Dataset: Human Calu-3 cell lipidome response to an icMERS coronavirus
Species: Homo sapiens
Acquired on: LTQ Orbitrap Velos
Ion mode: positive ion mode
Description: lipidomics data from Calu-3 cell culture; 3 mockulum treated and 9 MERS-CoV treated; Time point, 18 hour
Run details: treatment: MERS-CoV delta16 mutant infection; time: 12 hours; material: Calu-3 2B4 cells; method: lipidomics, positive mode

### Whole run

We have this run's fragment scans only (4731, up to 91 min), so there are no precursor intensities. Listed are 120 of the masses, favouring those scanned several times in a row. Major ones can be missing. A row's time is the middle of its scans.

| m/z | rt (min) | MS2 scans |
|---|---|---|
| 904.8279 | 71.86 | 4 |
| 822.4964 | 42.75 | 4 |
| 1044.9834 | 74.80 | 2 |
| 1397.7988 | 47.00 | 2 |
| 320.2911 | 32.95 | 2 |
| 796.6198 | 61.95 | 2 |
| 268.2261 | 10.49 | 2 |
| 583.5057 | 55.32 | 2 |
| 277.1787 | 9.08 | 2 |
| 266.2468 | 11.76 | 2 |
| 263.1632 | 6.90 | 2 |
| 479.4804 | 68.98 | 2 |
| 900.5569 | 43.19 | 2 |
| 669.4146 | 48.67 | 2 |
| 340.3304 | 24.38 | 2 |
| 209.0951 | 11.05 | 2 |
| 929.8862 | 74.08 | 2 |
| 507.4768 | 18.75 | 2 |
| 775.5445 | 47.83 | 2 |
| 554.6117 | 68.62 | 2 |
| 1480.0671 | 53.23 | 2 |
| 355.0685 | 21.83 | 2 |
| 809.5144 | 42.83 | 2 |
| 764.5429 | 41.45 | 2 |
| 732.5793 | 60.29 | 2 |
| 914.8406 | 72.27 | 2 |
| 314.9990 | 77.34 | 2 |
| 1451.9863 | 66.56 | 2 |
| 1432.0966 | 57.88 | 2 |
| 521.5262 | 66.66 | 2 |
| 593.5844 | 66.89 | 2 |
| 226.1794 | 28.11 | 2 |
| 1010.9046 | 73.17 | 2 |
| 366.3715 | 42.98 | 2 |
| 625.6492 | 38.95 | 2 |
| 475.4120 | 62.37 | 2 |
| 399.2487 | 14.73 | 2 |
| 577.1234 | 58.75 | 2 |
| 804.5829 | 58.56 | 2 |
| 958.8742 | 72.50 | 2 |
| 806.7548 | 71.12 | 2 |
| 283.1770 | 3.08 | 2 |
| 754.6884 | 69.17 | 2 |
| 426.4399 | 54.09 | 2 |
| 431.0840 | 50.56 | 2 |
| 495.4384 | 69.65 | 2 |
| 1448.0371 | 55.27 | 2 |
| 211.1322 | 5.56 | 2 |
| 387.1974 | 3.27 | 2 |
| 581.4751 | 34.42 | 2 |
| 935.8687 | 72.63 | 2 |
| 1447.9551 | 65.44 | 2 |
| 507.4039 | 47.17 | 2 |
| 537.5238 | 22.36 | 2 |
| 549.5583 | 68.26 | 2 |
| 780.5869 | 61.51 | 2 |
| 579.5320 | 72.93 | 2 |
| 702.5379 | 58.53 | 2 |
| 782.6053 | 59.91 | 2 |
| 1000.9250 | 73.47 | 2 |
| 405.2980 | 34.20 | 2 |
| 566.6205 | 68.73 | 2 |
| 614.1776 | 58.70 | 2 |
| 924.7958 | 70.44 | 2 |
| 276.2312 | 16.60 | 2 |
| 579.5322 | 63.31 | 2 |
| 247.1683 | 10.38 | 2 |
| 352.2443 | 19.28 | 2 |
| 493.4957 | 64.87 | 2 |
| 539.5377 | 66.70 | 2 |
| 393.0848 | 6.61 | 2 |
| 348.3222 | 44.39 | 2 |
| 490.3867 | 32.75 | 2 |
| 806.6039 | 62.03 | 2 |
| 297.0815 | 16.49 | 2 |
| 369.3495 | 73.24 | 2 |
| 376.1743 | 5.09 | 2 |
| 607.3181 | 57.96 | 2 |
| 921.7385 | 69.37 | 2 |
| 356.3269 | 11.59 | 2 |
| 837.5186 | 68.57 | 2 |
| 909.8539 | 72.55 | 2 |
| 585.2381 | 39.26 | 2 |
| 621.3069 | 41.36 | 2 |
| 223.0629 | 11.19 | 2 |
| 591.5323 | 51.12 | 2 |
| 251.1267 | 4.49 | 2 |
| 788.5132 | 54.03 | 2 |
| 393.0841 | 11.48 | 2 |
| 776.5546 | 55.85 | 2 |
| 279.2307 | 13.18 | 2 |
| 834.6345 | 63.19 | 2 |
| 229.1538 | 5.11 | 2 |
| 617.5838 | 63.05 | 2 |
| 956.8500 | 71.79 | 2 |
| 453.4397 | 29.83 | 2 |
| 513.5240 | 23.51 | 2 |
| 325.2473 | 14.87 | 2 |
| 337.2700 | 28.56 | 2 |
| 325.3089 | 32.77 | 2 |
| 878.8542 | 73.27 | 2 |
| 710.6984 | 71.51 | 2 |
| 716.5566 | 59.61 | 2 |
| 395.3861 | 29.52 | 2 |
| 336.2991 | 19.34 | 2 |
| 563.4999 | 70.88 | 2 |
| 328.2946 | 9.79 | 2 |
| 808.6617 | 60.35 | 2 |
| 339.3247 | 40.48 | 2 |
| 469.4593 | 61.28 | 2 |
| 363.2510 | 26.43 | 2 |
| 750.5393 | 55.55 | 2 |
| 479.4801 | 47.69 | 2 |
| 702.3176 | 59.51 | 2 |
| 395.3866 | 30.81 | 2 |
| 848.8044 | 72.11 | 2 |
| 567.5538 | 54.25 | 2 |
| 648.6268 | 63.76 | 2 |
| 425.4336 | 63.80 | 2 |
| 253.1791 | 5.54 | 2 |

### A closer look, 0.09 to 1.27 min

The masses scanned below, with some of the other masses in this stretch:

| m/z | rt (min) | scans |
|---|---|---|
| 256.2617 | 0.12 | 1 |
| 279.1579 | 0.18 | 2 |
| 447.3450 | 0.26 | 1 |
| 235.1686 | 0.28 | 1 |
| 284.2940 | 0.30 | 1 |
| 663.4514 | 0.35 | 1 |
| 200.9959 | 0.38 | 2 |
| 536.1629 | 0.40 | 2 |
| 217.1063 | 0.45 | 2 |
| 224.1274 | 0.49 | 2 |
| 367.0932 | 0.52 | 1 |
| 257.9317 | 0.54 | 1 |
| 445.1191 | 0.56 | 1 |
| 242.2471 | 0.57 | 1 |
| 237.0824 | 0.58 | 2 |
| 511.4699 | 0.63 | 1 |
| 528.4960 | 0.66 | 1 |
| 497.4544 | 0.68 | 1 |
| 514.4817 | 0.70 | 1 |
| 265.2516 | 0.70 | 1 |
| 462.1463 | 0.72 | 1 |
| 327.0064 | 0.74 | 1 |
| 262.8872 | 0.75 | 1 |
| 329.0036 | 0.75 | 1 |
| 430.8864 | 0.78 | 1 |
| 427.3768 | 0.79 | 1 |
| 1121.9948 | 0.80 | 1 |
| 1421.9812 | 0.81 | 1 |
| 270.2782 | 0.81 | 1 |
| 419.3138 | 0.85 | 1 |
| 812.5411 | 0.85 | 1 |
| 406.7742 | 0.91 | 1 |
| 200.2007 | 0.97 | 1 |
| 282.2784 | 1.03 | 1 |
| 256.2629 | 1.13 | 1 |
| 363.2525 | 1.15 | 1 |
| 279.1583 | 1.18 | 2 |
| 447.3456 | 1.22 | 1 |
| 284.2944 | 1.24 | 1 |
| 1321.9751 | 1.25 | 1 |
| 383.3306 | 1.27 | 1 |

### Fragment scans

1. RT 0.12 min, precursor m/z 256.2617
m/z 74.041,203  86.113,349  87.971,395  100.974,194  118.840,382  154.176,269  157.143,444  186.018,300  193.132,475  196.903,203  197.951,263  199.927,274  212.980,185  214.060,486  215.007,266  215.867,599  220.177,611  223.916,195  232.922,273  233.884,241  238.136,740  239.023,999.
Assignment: Tentative composition C16H34NO+. A better scan would help confirm this. Much of the strong signal is not assigned to this ion.

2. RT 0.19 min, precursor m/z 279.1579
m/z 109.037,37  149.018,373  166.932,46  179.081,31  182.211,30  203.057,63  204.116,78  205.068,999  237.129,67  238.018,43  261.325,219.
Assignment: The ion is C16H23O4+. A better scan would help confirm this. Much of the strong signal is not assigned to this ion.

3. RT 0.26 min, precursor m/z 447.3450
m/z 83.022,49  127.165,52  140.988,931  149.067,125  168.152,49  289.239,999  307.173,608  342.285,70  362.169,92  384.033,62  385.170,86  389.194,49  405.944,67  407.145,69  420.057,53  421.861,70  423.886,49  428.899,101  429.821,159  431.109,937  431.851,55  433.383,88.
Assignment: The ion is C28H47O4+. A better scan would help confirm this. Much of the strong signal is not assigned to this ion.

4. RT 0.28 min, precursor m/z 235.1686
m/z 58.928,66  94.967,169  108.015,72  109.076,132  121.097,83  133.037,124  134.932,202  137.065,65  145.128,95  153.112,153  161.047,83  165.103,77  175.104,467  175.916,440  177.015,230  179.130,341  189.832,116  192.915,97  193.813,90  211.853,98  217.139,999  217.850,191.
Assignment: Formula: undetermined. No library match.

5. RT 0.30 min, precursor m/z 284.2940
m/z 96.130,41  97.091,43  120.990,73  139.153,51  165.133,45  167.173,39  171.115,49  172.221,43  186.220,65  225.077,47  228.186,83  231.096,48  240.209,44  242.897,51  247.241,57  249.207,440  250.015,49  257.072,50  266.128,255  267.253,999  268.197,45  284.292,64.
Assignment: Tentative composition C18H38NO+.

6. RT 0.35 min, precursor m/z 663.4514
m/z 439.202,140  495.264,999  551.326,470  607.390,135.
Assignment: Likely Tris(2,4-di-tert-butylphenyl)phosphate, CC(C)(C)c1ccc(OP(=O)(Oc2ccc(C(C)(C)C)cc2C(C)(C)C)Oc2ccc(C(C)(C)C)cc2C(C)(C)C)c(C(C)(C)C)c1 or a close isomer (C42H63O4P, [M+H]+). (p = 0.75). Likely class: Organic phosphoric acids and derivatives.
Candidates for C42H63O4P [M+H]+, with the chance of each: Tris(2,4-di-tert-butylphenyl)phosphate, CC(C)(C)c1ccc(OP(=O)(Oc2ccc(C(C)(C)C)cc2C(C)(C)C)Oc2ccc(C(C)(C)C)cc2C(C)(C)C)c(C(C)(C)C)c1, p=0.40; tris(3,5-ditert-butylphenyl) phosphate, CC(C)(C)c1cc(OP(=O)(Oc2cc(C(C)(C)C)cc(C(C)(C)C)c2)Oc2cc(C(C)(C)C)cc(C(C)(C)C)c2)cc(C(C)(C)C)c1, p=0.04; other, p=0.56
Annotated peaks: 439.202 C26H32O4P+; 495.264 C30H40O4P+; 551.326 C34H48O4P+; 607.390 C38H56O4P+ (loss of C4H8)

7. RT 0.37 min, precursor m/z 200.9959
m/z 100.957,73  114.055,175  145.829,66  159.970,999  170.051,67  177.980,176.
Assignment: Reads as inorganic or metal-containing ion. (p = 0.80)

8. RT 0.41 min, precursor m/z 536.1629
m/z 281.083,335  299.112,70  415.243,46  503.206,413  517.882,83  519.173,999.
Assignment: Reads as siloxane background ion. A better scan would help confirm this. (p = 0.93)

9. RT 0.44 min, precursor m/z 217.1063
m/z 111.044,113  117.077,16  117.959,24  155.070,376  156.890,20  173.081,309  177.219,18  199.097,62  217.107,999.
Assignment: Tentative composition C10H17O5+. The call may need more than this one scan. (p = 0.68).
Candidates, with the chance of each: bis(2-hydroxyethyl) hexanedioate, O=C(CCCCC(=O)OCCO)OCCO as [M+H-H2O]+, p=0.09; Lactone G (AA-DEG), O=C1CCCCC(=O)OCCOCCO1 as [M+H]+, p=0.09; 6-[2-(2-hydroxyethoxy)ethoxy]-6-oxohexanoic acid, O=C(O)CCCCC(=O)OCCOCCO as [M+H-H2O]+, p=0.06; other, p=0.76
Annotated peaks: 111.044 C6H7O2+; 155.070 C8H11O3+ (loss of C2H6O2); 173.081 C8H13O4+ (loss of C2H4O); 199.097 C10H15O4+ (loss of H2O); 217.107 C10H17O5+ (precursor)

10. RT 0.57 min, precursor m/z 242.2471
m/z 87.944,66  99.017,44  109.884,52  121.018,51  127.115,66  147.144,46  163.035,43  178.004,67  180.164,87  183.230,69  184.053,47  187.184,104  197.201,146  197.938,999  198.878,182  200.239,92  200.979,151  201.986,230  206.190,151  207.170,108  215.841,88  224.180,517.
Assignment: Tentative composition C15H32NO+. A better scan would help confirm this. Much of the strong signal is not assigned to this ion.

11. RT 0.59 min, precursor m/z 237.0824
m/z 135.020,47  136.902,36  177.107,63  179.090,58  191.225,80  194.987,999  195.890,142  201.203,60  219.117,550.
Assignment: Reads as inorganic or metal-containing ion. A better scan would help confirm this. (p = 0.91)

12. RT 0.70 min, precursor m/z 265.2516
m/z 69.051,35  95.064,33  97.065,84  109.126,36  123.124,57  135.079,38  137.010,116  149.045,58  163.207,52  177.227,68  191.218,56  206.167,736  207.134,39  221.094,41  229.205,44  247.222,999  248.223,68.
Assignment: The ion is C18H33O+. A better scan would help confirm this. Much of the strong signal is not assigned to this ion.

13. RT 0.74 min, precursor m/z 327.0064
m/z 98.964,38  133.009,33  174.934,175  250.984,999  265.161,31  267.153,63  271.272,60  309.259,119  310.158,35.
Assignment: Tentative composition C9H19Cl3O4P+. A better scan would help confirm this. Much of the strong signal is not assigned to this ion.

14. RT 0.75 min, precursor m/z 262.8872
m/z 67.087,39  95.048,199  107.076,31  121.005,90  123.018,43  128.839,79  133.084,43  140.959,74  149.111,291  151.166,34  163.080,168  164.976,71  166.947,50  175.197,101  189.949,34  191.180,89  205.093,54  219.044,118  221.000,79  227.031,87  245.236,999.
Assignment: Reads as inorganic or metal-containing ion. A better scan would help confirm this. (p = 0.72)

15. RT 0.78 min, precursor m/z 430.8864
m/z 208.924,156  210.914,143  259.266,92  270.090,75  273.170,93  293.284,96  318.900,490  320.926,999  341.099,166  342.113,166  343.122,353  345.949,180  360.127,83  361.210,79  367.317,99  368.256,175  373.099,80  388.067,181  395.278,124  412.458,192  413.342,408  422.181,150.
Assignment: Reads as inorganic or metal-containing ion. A better scan would help confirm this. (p = 0.78)

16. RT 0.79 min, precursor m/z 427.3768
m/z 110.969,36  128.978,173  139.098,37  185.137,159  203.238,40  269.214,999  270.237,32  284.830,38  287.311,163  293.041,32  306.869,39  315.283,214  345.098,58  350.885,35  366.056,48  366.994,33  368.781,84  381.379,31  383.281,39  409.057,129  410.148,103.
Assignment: Tentative composition C26H51O4+. A better scan would help confirm this.

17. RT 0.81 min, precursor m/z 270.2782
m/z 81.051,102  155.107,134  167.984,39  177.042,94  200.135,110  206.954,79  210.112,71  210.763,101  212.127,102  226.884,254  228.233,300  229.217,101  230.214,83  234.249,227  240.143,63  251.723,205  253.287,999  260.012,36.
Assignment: Tentative composition C17H36NO+. A better scan would help confirm this. Much of the strong signal is not assigned to this ion.

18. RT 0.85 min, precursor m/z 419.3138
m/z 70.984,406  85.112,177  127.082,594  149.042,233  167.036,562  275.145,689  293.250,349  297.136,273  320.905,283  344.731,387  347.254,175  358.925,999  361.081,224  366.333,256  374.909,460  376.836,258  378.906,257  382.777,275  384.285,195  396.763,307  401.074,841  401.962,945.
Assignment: Tentative composition C26H43O4+. Much of the strong signal is not assigned to this ion.

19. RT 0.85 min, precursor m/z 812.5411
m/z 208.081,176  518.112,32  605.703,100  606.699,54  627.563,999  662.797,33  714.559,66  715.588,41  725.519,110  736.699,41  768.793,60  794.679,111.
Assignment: Probably PS 38:4, C44H78NO10P, as [M+H]+. A better scan would help confirm this. (p = 0.70).
Annotated peaks: 208.081 C7H14NO6+

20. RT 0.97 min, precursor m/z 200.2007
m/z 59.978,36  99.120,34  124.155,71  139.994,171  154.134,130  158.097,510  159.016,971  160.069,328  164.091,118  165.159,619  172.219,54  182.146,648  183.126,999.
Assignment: Tentative composition C12H26NO+. A better scan would help confirm this. Much of the strong signal is not assigned to this ion.

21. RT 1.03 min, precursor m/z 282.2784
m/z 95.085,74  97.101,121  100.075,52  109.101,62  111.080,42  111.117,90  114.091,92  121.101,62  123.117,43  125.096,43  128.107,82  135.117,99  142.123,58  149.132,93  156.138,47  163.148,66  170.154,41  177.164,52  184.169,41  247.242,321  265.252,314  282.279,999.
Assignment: Lipid FA 18:1 amide (C18H35NO, [M+H]+), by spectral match. Class: fatty acid amide.
Annotated peaks: 95.085 C7H11+; 97.101 C7H13+; 100.075 C5H10NO+; 109.101 C8H13+; 111.080 C7H11O+; 111.117 C8H15+; 114.091 C6H12NO+; 121.101 C9H13+; 123.117 C9H15+; 125.096 C8H13O+; 128.107 C7H14NO+; 135.117 C10H15+; 142.123 C8H16NO+; 149.132 C11H17+; 156.138 C9H18NO+; 170.154 C10H20NO+; 184.169 C11H22NO+ (loss of C7H14); 247.242 C18H31+ (loss of H2O + NH3); 265.252 C18H33O+ (loss of NH3); 282.279 C18H36NO+ (precursor)

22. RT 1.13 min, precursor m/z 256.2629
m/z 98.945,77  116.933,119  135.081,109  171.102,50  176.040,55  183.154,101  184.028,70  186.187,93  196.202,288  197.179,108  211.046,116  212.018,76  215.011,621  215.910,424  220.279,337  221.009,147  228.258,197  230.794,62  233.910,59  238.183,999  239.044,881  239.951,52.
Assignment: Tentative composition C16H34NO+. A better scan would help confirm this. Much of the strong signal is not assigned to this ion.

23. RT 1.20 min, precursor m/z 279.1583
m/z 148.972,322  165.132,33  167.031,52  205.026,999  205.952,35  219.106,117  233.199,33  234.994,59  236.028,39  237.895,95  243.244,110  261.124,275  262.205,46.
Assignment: The ion is C16H23O4+. A better scan would help confirm this. Much of the strong signal is not assigned to this ion.

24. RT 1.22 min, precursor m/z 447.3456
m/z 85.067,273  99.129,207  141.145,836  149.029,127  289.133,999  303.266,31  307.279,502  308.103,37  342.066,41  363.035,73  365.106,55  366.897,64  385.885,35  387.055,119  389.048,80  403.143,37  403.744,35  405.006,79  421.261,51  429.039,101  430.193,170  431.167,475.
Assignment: Tentative composition C28H47O4+. A better scan would help confirm this. Much of the strong signal is not assigned to this ion.

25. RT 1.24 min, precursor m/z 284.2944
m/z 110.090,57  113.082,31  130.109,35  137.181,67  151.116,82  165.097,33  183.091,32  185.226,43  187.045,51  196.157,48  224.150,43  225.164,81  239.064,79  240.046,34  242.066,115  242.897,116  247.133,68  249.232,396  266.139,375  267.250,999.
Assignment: Tentative composition C18H38NO+. A better scan would help confirm this. Much of the strong signal is not assigned to this ion.

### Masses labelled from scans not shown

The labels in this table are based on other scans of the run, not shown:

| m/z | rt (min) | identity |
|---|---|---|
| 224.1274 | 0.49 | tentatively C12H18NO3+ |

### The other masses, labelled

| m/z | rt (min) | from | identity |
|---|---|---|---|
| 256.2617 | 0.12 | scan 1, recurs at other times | tentatively C16H34NO+ (the spectrum may be mixed) (perhaps background, or a peak's tail) |
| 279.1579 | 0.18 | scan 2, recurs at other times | probably C16H23O4+ (the spectrum may be mixed) (perhaps background, or a peak's tail) |
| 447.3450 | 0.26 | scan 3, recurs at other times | probably C28H47O4+ (the spectrum may be mixed) (perhaps background, or a peak's tail) |
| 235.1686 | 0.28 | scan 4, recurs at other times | not assigned (perhaps background, or a peak's tail) |
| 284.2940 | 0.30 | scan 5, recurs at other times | tentatively C18H38NO+ (perhaps background, or a peak's tail) |
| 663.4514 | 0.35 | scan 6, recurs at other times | likely Tris(2,4-di-tert-butylphenyl)phosphate or an isomer, C42H63O4P [M+H]+, usually a lab contaminant (perhaps background, or a peak's tail) |
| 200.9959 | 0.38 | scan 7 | probably an inorganic or metal-containing ion |
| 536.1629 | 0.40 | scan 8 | probably a siloxane background ion |
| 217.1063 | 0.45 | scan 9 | tentatively C10H17O5+ |
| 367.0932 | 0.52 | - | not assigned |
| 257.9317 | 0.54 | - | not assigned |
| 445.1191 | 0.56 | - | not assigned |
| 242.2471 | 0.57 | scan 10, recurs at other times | tentatively C15H32NO+ (the spectrum may be mixed) (perhaps background, or a peak's tail) |
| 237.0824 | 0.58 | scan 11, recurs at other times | probably an inorganic or metal-containing ion (perhaps background, or a peak's tail) |
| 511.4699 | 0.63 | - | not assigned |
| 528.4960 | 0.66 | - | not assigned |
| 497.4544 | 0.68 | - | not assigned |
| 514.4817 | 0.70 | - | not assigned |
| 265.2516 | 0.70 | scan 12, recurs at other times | probably C18H33O+ (the spectrum may be mixed) (perhaps background, or a peak's tail) |
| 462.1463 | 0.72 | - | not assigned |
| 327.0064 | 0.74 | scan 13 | tentatively C9H19Cl3O4P+ (the spectrum may be mixed) |
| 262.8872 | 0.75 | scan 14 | probably an inorganic or metal-containing ion |
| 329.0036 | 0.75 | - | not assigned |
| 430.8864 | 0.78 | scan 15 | probably an inorganic or metal-containing ion |
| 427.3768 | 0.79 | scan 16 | tentatively C26H51O4+ |
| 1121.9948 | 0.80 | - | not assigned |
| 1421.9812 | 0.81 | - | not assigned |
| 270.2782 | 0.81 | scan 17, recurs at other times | tentatively C17H36NO+ (the spectrum may be mixed) (perhaps background, or a peak's tail) |
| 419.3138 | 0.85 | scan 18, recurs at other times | tentatively C26H43O4+ (the spectrum may be mixed) (perhaps background, or a peak's tail) |
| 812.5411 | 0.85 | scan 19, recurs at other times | likely PS 38:4, C44H78NO10P [M+H]+ (perhaps background, or a peak's tail) |
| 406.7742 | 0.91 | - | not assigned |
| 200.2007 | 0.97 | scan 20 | tentatively C12H26NO+ (the spectrum may be mixed) |
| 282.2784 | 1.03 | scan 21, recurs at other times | putatively FA 18:1 amide, C18H35NO [M+H]+, usually a lab contaminant (perhaps background, or a peak's tail) |
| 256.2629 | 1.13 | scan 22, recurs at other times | tentatively C16H34NO+ (the spectrum may be mixed) (perhaps background, or a peak's tail) |
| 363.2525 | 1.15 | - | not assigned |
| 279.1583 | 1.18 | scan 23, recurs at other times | probably C16H23O4+ (the spectrum may be mixed) (perhaps background, or a peak's tail) |
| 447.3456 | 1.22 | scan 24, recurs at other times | tentatively C28H47O4+ (the spectrum may be mixed) (perhaps background, or a peak's tail) |
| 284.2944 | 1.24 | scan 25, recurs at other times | tentatively C18H38NO+ (the spectrum may be mixed) (perhaps background, or a peak's tail) |
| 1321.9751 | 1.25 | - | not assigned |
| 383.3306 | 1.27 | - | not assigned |